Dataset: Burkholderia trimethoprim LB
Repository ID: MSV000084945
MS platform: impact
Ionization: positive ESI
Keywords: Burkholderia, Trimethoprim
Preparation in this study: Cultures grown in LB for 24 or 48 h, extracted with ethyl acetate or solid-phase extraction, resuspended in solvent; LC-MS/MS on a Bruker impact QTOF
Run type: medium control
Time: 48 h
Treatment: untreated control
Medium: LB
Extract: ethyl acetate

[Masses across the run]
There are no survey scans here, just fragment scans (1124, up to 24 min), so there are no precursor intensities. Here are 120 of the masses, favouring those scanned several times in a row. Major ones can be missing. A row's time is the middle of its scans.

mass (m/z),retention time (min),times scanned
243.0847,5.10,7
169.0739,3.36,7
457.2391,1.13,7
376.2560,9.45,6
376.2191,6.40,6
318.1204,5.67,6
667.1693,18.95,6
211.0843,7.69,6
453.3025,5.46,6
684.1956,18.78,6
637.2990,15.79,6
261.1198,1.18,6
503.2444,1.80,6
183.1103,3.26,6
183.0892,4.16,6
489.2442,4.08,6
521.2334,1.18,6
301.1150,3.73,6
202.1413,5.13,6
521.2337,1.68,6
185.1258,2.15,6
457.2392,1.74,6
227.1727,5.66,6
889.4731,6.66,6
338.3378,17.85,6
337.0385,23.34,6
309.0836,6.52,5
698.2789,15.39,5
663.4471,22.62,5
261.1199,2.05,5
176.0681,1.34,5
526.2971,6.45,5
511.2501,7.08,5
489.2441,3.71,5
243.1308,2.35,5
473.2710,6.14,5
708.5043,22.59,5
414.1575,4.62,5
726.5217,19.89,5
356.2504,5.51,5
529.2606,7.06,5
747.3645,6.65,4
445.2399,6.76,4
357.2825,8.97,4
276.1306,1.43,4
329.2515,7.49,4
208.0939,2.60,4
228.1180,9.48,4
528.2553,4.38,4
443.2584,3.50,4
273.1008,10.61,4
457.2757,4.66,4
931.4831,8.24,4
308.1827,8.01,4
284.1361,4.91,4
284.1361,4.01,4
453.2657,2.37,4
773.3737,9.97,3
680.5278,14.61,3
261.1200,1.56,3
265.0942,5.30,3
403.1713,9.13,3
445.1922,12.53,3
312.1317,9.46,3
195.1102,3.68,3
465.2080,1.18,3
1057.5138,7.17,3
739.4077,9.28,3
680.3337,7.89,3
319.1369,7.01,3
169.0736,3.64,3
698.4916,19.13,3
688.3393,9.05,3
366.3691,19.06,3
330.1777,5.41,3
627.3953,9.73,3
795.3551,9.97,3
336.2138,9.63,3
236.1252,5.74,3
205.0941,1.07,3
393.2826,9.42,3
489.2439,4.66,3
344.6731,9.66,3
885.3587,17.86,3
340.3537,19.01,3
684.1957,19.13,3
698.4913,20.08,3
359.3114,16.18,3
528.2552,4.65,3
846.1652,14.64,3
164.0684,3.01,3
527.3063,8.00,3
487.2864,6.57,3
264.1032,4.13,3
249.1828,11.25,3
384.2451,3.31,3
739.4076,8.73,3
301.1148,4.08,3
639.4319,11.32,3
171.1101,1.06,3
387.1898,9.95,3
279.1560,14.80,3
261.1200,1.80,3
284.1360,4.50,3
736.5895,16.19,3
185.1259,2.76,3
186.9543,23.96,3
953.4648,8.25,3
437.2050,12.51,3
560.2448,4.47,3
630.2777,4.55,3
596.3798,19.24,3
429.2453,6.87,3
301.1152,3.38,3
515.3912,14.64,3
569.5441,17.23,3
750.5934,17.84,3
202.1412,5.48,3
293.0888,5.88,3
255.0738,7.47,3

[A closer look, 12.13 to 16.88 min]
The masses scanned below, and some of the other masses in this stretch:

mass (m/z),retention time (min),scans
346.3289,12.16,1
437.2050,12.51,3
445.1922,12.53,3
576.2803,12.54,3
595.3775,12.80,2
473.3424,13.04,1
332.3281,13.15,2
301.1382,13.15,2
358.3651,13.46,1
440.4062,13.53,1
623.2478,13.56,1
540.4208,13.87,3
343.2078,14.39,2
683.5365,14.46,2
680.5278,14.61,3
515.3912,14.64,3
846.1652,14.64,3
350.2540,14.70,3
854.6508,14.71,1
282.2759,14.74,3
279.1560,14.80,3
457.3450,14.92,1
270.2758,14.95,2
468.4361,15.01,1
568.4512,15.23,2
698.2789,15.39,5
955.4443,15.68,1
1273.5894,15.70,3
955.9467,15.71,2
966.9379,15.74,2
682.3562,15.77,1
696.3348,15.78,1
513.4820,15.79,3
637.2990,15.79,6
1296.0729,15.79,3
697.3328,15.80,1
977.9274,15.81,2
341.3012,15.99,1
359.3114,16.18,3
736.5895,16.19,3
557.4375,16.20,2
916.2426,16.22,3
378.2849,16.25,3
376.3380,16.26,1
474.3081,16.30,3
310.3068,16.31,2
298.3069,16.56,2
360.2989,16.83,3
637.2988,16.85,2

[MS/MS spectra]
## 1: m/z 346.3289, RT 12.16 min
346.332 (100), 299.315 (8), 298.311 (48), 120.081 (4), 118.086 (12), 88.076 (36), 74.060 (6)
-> Tentatively N,N-bis(2-hydroxyethyl)hexadecan-1-amine oxide, CCCCCCCCCCCCCCCC[N+]([O-])(CCO)CCO or a related isomer (C20H43NO3, [M+H]+). Class: Organonitrogen compounds.
Annotated peaks: 346.332 C20H44NO3+ precursor | 298.311 C19H40NO+ (loss of CH4O2) | 118.086 C5H12NO2+ | 88.076 C4H10NO+ | 74.060 C3H8NO+

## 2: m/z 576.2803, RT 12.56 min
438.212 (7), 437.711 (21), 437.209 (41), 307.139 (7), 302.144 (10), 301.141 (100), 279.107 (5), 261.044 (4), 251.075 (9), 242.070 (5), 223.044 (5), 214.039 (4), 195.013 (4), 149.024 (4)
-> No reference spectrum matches. Candidate ion formulas, none certain: C27H48NO8P2+ 0.08.

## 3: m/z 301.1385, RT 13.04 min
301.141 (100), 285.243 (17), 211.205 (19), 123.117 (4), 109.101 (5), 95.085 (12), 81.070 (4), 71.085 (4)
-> Best ion formula, uncertain: C16H22NaO4+.

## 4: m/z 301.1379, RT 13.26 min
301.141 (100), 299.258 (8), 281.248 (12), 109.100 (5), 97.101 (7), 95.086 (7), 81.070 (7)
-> Best ion formula, uncertain: C16H22NaO4+. A better scan would help confirm this.
Annotated peaks: 301.141 C16H22NaO4+ precursor | 109.100 C8H13+ | 97.101 C7H13+ | 95.086 C7H11+ | 81.070 C6H9+
Possible structures for C16H22O4 [M+Na]+ (probability): Dibutyl phthalate, CCCCOC(=O)c1ccccc1C(=O)OCCCC: 11% | other: 89%

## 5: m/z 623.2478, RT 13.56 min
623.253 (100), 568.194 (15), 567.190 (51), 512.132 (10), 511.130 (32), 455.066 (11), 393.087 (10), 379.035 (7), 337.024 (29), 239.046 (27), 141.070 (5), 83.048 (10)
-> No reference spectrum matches. Formula: undetermined. Neutral losses: C4H8 to 567.190. By mass alone: 141.070 C11H9+.

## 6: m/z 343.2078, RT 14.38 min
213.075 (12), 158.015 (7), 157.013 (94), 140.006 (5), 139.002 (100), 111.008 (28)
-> Tentatively tributyl (Z)-prop-1-ene-1,2,3-tricarboxylate, CCCCOC(=O)C=C(CC(=O)OCCCC)C(=O)OCCCC or a related isomer (C18H30O6, [M+H]+).
Annotated peaks: 213.075 C10H13O5+ | 157.013 C6H5O5+ | 111.008 C5H3O3+

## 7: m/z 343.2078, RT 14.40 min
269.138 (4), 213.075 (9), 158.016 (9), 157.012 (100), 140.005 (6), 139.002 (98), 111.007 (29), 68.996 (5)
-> Tentatively tributyl (Z)-prop-1-ene-1,2,3-tricarboxylate, CCCCOC(=O)C=C(CC(=O)OCCCC)C(=O)OCCCC or a related isomer (C18H30O6, [M+H]+).
Annotated peaks: 213.075 C10H13O5+ | 157.012 C6H5O5+ | 111.007 C5H3O3+

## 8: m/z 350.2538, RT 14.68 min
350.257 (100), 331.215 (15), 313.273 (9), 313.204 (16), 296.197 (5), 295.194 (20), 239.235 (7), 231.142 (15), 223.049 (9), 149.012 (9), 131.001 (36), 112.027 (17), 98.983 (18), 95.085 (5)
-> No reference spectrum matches. Formula: undetermined. By mass alone: 95.085 C7H11+.

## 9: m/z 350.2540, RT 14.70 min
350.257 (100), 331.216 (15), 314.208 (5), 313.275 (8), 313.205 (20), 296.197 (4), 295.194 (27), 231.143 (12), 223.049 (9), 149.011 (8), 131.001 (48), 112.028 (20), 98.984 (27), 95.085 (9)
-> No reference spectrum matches. Formula: undetermined. By mass alone: 95.085 C7H11+.

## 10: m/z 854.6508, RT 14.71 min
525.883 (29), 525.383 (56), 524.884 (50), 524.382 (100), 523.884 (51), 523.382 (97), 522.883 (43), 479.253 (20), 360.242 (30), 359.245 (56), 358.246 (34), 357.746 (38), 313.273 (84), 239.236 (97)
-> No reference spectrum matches. Formula: undetermined.

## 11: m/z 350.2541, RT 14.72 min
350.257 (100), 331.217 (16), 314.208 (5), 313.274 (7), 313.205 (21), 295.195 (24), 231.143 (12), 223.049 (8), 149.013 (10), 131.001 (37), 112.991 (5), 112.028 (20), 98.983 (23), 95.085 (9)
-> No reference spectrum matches. Formula: undetermined. By mass alone: 95.085 C7H11+.

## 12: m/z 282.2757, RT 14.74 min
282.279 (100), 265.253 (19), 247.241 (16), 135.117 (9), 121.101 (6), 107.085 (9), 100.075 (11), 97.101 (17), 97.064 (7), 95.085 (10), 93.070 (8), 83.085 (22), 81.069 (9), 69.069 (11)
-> Likely formula C18H35NO ([M+H]+, ion C18H36NO+). Class: Fatty Acyls.
Annotated peaks: 282.279 C18H36NO+ precursor | 265.253 C18H33O+ (loss of NH3) | 247.241 C18H31+ (loss of H2O + NH3) | 135.117 C10H15+ | 121.101 C9H13+ | 107.085 C8H11+ | 100.075 C5H10NO+ | 97.101 C7H13+ | 97.064 C6H9O+ | 95.085 C7H11+ | 93.070 C7H9+ | 83.085 C6H11+ | 81.069 C6H9+ | 69.069 C5H9+

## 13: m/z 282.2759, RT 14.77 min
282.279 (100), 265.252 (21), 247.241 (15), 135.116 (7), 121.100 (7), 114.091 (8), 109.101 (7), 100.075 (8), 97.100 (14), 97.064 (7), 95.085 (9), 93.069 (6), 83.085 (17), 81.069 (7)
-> Likely formula C18H35NO ([M+H]+, ion C18H36NO+).
Annotated peaks: 282.279 C18H36NO+ precursor | 265.252 C18H33O+ (loss of NH3) | 247.241 C18H31+ (loss of H2O + NH3) | 135.116 C10H15+ | 121.100 C9H13+ | 114.091 C6H12NO+ | 109.101 C8H13+ | 100.075 C5H10NO+ | 97.100 C7H13+ | 97.064 C6H9O+ | 95.085 C7H11+ | 93.069 C7H9+ | 83.085 C6H11+ | 81.069 C6H9+

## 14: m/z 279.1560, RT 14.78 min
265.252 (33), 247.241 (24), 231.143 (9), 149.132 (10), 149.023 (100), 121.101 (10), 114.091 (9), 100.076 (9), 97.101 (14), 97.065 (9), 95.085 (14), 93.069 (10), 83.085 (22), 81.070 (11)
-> Likely formula C16H22O4 ([M+H]+, ion C16H23O4+).
Annotated peaks: 149.132 C11H17+ | 149.023 C8H5O3+ | 121.101 C9H13+ | 97.101 C7H13+ | 97.065 C6H9O+ | 95.085 C7H11+ | 93.069 C7H9+ | 83.085 C6H11+ | 81.070 C6H9+

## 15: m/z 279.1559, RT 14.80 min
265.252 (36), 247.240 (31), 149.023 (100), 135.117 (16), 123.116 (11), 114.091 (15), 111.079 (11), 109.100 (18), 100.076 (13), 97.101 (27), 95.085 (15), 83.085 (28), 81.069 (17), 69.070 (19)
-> Best ion formula, uncertain: C16H23O4+.
Annotated peaks: 149.023 C8H5O3+ | 135.117 C10H15+ | 123.116 C9H15+ | 109.100 C8H13+ | 97.101 C7H13+ | 95.085 C7H11+ | 83.085 C6H11+ | 81.069 C6H9+ | 69.070 C5H9+

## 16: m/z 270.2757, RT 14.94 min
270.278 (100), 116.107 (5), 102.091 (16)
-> The ion is C17H36NO+.
Annotated peaks: 270.278 C17H36NO+ precursor | 116.107 C6H14NO+ | 102.091 C5H12NO+
Possible structures for C17H35NO [M+H]+ (probability): Capsi-amide, CC(=O)NCCCCCCCCCCCCC(C)C: 10% | N-dodecylpentanamide, CCCCCCCCCCCCNC(=O)CCCC: 9% | other: 81%

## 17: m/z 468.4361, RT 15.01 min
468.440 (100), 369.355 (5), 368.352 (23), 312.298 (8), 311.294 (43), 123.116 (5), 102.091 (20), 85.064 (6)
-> Tentatively CCCCCCCCCCCCCCCCCC(=O)OCCN1C(C)(C)CC(O)CC1(C)C or a related isomer (C29H57NO3, [M+H]+).
Annotated peaks: 468.440 C29H58NO3+ precursor | 368.352 C23H46NO2+ | 311.294 C20H39O2+ | 123.116 C9H15+ | 102.091 C5H12NO+ | 85.064 C5H9O+

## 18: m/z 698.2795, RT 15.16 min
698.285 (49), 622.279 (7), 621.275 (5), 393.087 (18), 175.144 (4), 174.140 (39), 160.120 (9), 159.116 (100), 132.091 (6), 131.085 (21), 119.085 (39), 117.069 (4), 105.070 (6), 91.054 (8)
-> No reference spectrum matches. Formula: undetermined. By mass alone: 159.116 C12H15+, 131.085 C10H11+, 119.085 C9H11+, 105.070 C8H9+, 91.054 C7H7+.

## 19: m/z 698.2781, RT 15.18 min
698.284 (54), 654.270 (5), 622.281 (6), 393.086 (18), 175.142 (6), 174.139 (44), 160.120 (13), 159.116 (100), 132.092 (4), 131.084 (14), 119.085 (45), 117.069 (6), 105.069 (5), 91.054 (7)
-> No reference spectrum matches. Formula: undetermined. By mass alone: 159.116 C12H15+, 119.085 C9H11+, 117.069 C9H9+, 105.069 C8H9+, 91.054 C7H7+.

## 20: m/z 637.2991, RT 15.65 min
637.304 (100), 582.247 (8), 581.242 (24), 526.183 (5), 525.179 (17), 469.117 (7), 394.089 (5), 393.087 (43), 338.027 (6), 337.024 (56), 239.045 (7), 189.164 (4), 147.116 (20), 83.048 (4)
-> Best ion formula, uncertain: C33H51O8P2+.
Annotated peaks: 637.304 C33H51O8P2+ precursor | 581.242 C29H43O8P2+ (loss of C4H8) | 525.179 C25H35O8P2+ | 469.117 C21H27O8P2+ | 393.087 C15H23O8P2+ | 189.164 C14H21+ | 147.116 C11H15+ | 83.048 C5H7O+
Possible structures for C33H50O8P2 [M+H]+ (probability): CC(C)(C)c1ccc(OP2(=O)OCC3(CO2)COP(=O)(Oc2ccc(C(C)(C)C)cc2C(C)(C)C)OC3)c(C(C)(C)C)c1: 47% | other: 53%

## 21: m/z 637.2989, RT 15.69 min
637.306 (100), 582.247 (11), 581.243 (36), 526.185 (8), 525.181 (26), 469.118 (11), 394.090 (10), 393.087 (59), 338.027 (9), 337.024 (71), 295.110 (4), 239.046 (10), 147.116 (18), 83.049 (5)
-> Best ion formula, uncertain: C33H51O8P2+.
Annotated peaks: 637.306 C33H51O8P2+ precursor | 581.243 C29H43O8P2+ (loss of C4H8) | 525.181 C25H35O8P2+ | 469.118 C21H27O8P2+ | 393.087 C15H23O8P2+ | 295.110 C15H20O4P+ | 239.046 C11H12O4P+ | 147.116 C11H15+ | 83.049 C5H7O+
Possible structures for C33H50O8P2 [M+H]+ (probability): CC(C)(C)c1ccc(OP2(=O)OCC3(CO2)COP(=O)(Oc2ccc(C(C)(C)C)cc2C(C)(C)C)OC3)c(C(C)(C)C)c1: 47% | other: 53%

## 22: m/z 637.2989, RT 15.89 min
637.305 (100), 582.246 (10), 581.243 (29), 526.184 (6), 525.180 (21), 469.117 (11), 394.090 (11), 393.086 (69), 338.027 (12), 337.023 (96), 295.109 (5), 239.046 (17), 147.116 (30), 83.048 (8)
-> Best ion formula, uncertain: C33H51O8P2+.
Annotated peaks: 637.305 C33H51O8P2+ precursor | 581.243 C29H43O8P2+ (loss of C4H8) | 525.180 C25H35O8P2+ | 469.117 C21H27O8P2+ | 393.086 C15H23O8P2+ | 337.023 C11H15O8P2+ | 295.109 C15H20O4P+ | 239.046 C11H12O4P+ | 147.116 C11H15+ | 83.048 C5H7O+
Possible structures for C33H50O8P2 [M+H]+ (probability): CC(C)(C)c1ccc(OP2(=O)OCC3(CO2)COP(=O)(Oc2ccc(C(C)(C)C)cc2C(C)(C)C)OC3)c(C(C)(C)C)c1: 47% | other: 53%

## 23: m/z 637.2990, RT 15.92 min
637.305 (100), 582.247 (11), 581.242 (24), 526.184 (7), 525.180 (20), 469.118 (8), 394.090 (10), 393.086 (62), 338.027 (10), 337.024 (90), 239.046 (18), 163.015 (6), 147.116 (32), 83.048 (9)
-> Likely formula C33H50O8P2 ([M+H]+, ion C33H51O8P2+). Class: Organic phosphoric acids and derivatives.
Annotated peaks: 637.305 C33H51O8P2+ precursor | 581.242 C29H43O8P2+ (loss of C4H8) | 525.180 C25H35O8P2+ | 469.118 C21H27O8P2+ | 393.086 C15H23O8P2+ | 239.046 C11H12O4P+ | 163.015 C5H8O4P+ | 147.116 C11H15+ | 83.048 C5H7O+
Possible structures for C33H50O8P2 [M+H]+ (probability): CC(C)(C)c1ccc(OP2(=O)OCC3(CO2)COP(=O)(Oc2ccc(C(C)(C)C)cc2C(C)(C)C)OC3)c(C(C)(C)C)c1: 48% | other: 52%

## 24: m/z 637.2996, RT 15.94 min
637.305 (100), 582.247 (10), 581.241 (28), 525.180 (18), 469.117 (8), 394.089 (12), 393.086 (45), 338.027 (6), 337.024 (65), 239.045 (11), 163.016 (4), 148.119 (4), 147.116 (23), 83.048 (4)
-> Best ion formula, uncertain: C33H51O8P2+.
Annotated peaks: 637.305 C33H51O8P2+ precursor | 581.241 C29H43O8P2+ (loss of C4H8) | 525.180 C25H35O8P2+ | 469.117 C21H27O8P2+ | 393.086 C15H23O8P2+ | 239.045 C4H17O7P2+ | 163.016 C5H8O4P+ | 147.116 C11H15+
Possible structures for C33H50O8P2 [M+H]+ (probability): CC(C)(C)c1ccc(OP2(=O)OCC3(CO2)COP(=O)(Oc2ccc(C(C)(C)C)cc2C(C)(C)C)OC3)c(C(C)(C)C)c1: 47% | other: 53%

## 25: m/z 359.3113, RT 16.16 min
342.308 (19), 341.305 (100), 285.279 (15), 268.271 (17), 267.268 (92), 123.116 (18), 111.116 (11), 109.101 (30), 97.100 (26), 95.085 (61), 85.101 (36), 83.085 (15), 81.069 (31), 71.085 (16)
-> Likely the lipid MG 18:0 (C21H42O4, [M+H]+).
Annotated peaks: 341.305 C21H41O3+ (loss of H2O) | 285.279 C18H37O2+ (loss of C3H6O2) | 267.268 C18H35O+ (loss of C3H8O3) | 123.116 C9H15+ | 111.116 C8H15+ | 109.101 C8H13+ | 97.100 C7H13+ | 95.085 C7H11+ | 85.101 C6H13+ | 83.085 C6H11+ | 81.069 C6H9+ | 71.085 C5H11+

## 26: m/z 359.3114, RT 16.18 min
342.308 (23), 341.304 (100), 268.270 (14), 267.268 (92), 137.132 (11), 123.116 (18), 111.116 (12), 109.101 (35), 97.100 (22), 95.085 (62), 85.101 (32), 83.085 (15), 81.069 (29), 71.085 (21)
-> Likely the lipid MG 18:0 (C21H42O4, [M+H]+).
Annotated peaks: 341.304 C21H41O3+ (loss of H2O) | 267.268 C18H35O+ (loss of C3H8O3) | 137.132 C10H17+ | 123.116 C9H15+ | 111.116 C8H15+ | 109.101 C8H13+ | 97.100 C7H13+ | 95.085 C7H11+ | 85.101 C6H13+ | 83.085 C6H11+ | 81.069 C6H9+ | 71.085 C5H11+

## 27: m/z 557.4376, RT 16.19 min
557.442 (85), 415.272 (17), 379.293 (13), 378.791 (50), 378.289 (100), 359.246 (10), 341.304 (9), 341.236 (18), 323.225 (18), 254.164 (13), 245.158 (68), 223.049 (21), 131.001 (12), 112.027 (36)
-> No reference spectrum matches. Formula: undetermined.

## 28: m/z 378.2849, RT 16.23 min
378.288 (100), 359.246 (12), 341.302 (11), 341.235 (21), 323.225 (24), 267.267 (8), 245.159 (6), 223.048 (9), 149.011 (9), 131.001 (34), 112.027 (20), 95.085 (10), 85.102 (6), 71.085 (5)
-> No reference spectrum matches. Formula: undetermined. By mass alone: 95.085 C7H11+, 85.102 C6H13+, 71.085 C5H11+.

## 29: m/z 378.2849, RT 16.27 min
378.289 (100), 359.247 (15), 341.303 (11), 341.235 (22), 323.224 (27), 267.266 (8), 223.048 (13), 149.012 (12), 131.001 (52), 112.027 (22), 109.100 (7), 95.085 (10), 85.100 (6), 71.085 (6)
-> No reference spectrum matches. Formula: undetermined. By mass alone: 109.100 C8H13+, 95.085 C7H11+, 71.085 C5H11+.

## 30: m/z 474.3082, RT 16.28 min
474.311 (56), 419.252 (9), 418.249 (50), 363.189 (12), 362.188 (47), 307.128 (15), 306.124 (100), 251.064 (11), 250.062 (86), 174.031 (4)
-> Best ion formula, uncertain: C28H45NO3P+.
Annotated peaks: 474.311 C28H45NO3P+ precursor | 418.249 C24H37NO3P+ (loss of C4H8) | 362.188 C20H29NO3P+ | 306.124 C16H21NO3P+ | 250.062 C12H13NO3P+ | 174.031 C6H9NO3P+
Possible structures for C28H44NO3P [M+H]+ (probability): CC(C)(C)c1ccc(OP(N)(=O)Oc2ccc(C(C)(C)C)cc2C(C)(C)C)c(C(C)(C)C)c1 (in silico): 18% | other: 82%

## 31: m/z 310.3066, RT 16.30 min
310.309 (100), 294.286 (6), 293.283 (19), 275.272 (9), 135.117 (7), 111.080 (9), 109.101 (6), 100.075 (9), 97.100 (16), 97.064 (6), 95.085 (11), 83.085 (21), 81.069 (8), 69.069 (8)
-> Likely formula C20H39NO ([M+H]+, ion C20H40NO+).
Annotated peaks: 310.309 C20H40NO+ precursor | 293.283 C20H37O+ (loss of NH3) | 275.272 C20H35+ (loss of H2O + NH3) | 135.117 C10H15+ | 111.080 C7H11O+ | 109.101 C8H13+ | 100.075 C5H10NO+ | 97.100 C7H13+ | 97.064 C6H9O+ | 95.085 C7H11+ | 83.085 C6H11+ | 81.069 C6H9+ | 69.069 C5H9+

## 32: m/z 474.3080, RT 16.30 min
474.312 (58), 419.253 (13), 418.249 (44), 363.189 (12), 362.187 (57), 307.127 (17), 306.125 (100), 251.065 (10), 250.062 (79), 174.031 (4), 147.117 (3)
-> Best ion formula, uncertain: C28H45NO3P+.
Annotated peaks: 474.312 C28H45NO3P+ precursor | 418.249 C24H37NO3P+ (loss of C4H8) | 362.187 C20H29NO3P+ | 306.125 C16H21NO3P+ | 250.062 C12H13NO3P+ | 174.031 C6H9NO3P+
Possible structures for C28H44NO3P [M+H]+ (probability): CC(C)(C)c1ccc(OP(N)(=O)Oc2ccc(C(C)(C)C)cc2C(C)(C)C)c(C(C)(C)C)c1 (in silico): 18% | other: 82%

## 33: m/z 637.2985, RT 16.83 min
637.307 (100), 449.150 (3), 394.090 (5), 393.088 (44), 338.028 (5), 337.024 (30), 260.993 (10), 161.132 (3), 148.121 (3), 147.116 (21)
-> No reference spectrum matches. Formula: undetermined. By mass alone: 161.132 C12H17+, 147.116 C11H15+.

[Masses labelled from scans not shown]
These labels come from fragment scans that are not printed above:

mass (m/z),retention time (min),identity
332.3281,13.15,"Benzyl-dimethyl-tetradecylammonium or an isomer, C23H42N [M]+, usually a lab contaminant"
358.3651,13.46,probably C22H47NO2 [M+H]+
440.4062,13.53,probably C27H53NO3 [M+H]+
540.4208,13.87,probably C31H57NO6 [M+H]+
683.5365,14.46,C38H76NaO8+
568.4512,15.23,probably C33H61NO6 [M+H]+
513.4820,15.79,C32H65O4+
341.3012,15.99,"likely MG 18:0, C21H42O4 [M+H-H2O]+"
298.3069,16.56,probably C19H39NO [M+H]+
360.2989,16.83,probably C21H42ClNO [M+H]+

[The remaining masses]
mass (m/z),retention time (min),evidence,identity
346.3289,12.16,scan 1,"tentatively N,N-bis(2-hydroxyethyl)hexadecan-1-amine oxide or an isomer, C20H43NO3 [M+H]+, usually a lab contaminant"
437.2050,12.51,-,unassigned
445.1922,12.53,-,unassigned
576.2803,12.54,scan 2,unassigned
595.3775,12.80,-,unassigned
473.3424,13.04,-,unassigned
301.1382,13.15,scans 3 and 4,tentatively C16H22NaO4+
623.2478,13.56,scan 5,unassigned
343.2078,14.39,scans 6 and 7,"tentatively tributyl (Z)-prop-1-ene-1,2,3-tricarboxylate or an isomer, C18H30O6 [M+H]+, usually a lab contaminant"
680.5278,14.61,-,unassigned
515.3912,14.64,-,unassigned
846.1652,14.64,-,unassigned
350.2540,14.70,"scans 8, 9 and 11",unassigned
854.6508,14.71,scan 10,unassigned
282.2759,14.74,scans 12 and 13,probably C18H35NO [M+H]+
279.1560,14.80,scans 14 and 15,probably C16H22O4 [M+H]+
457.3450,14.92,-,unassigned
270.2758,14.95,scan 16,C17H36NO+
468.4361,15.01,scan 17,"tentatively CCCCCCCCCCCCCCCCCC(=O)OCCN1C(C)(C)CC(O)CC1(C)C or an isomer, C29H57NO3 [M+H]+, usually a lab contaminant"
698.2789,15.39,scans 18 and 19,unassigned
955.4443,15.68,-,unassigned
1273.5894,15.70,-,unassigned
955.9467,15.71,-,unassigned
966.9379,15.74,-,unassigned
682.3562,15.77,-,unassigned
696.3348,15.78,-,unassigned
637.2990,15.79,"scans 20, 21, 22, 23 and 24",probably C33H50O8P2 [M+H]+
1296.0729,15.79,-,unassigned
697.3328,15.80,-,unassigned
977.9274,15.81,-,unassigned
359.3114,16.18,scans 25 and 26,"likely MG 18:0, C21H42O4 [M+H]+"
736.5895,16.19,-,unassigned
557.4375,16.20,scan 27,unassigned
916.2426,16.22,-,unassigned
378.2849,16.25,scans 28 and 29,unassigned
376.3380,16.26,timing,probably [M+NH4]+ of the molecule that gives 359.3114 (likely MG 18:0)
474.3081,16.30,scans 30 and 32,tentatively C28H45NO3P+
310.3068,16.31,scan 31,probably C20H39NO [M+H]+
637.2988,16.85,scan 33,unassigned

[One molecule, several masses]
- At 16.18 min, 2 masses probably come from one molecule, likely MG 18:0 (C21H42O4): 359.3114 [M+H]+ and 376.3380 [M+NH4]+.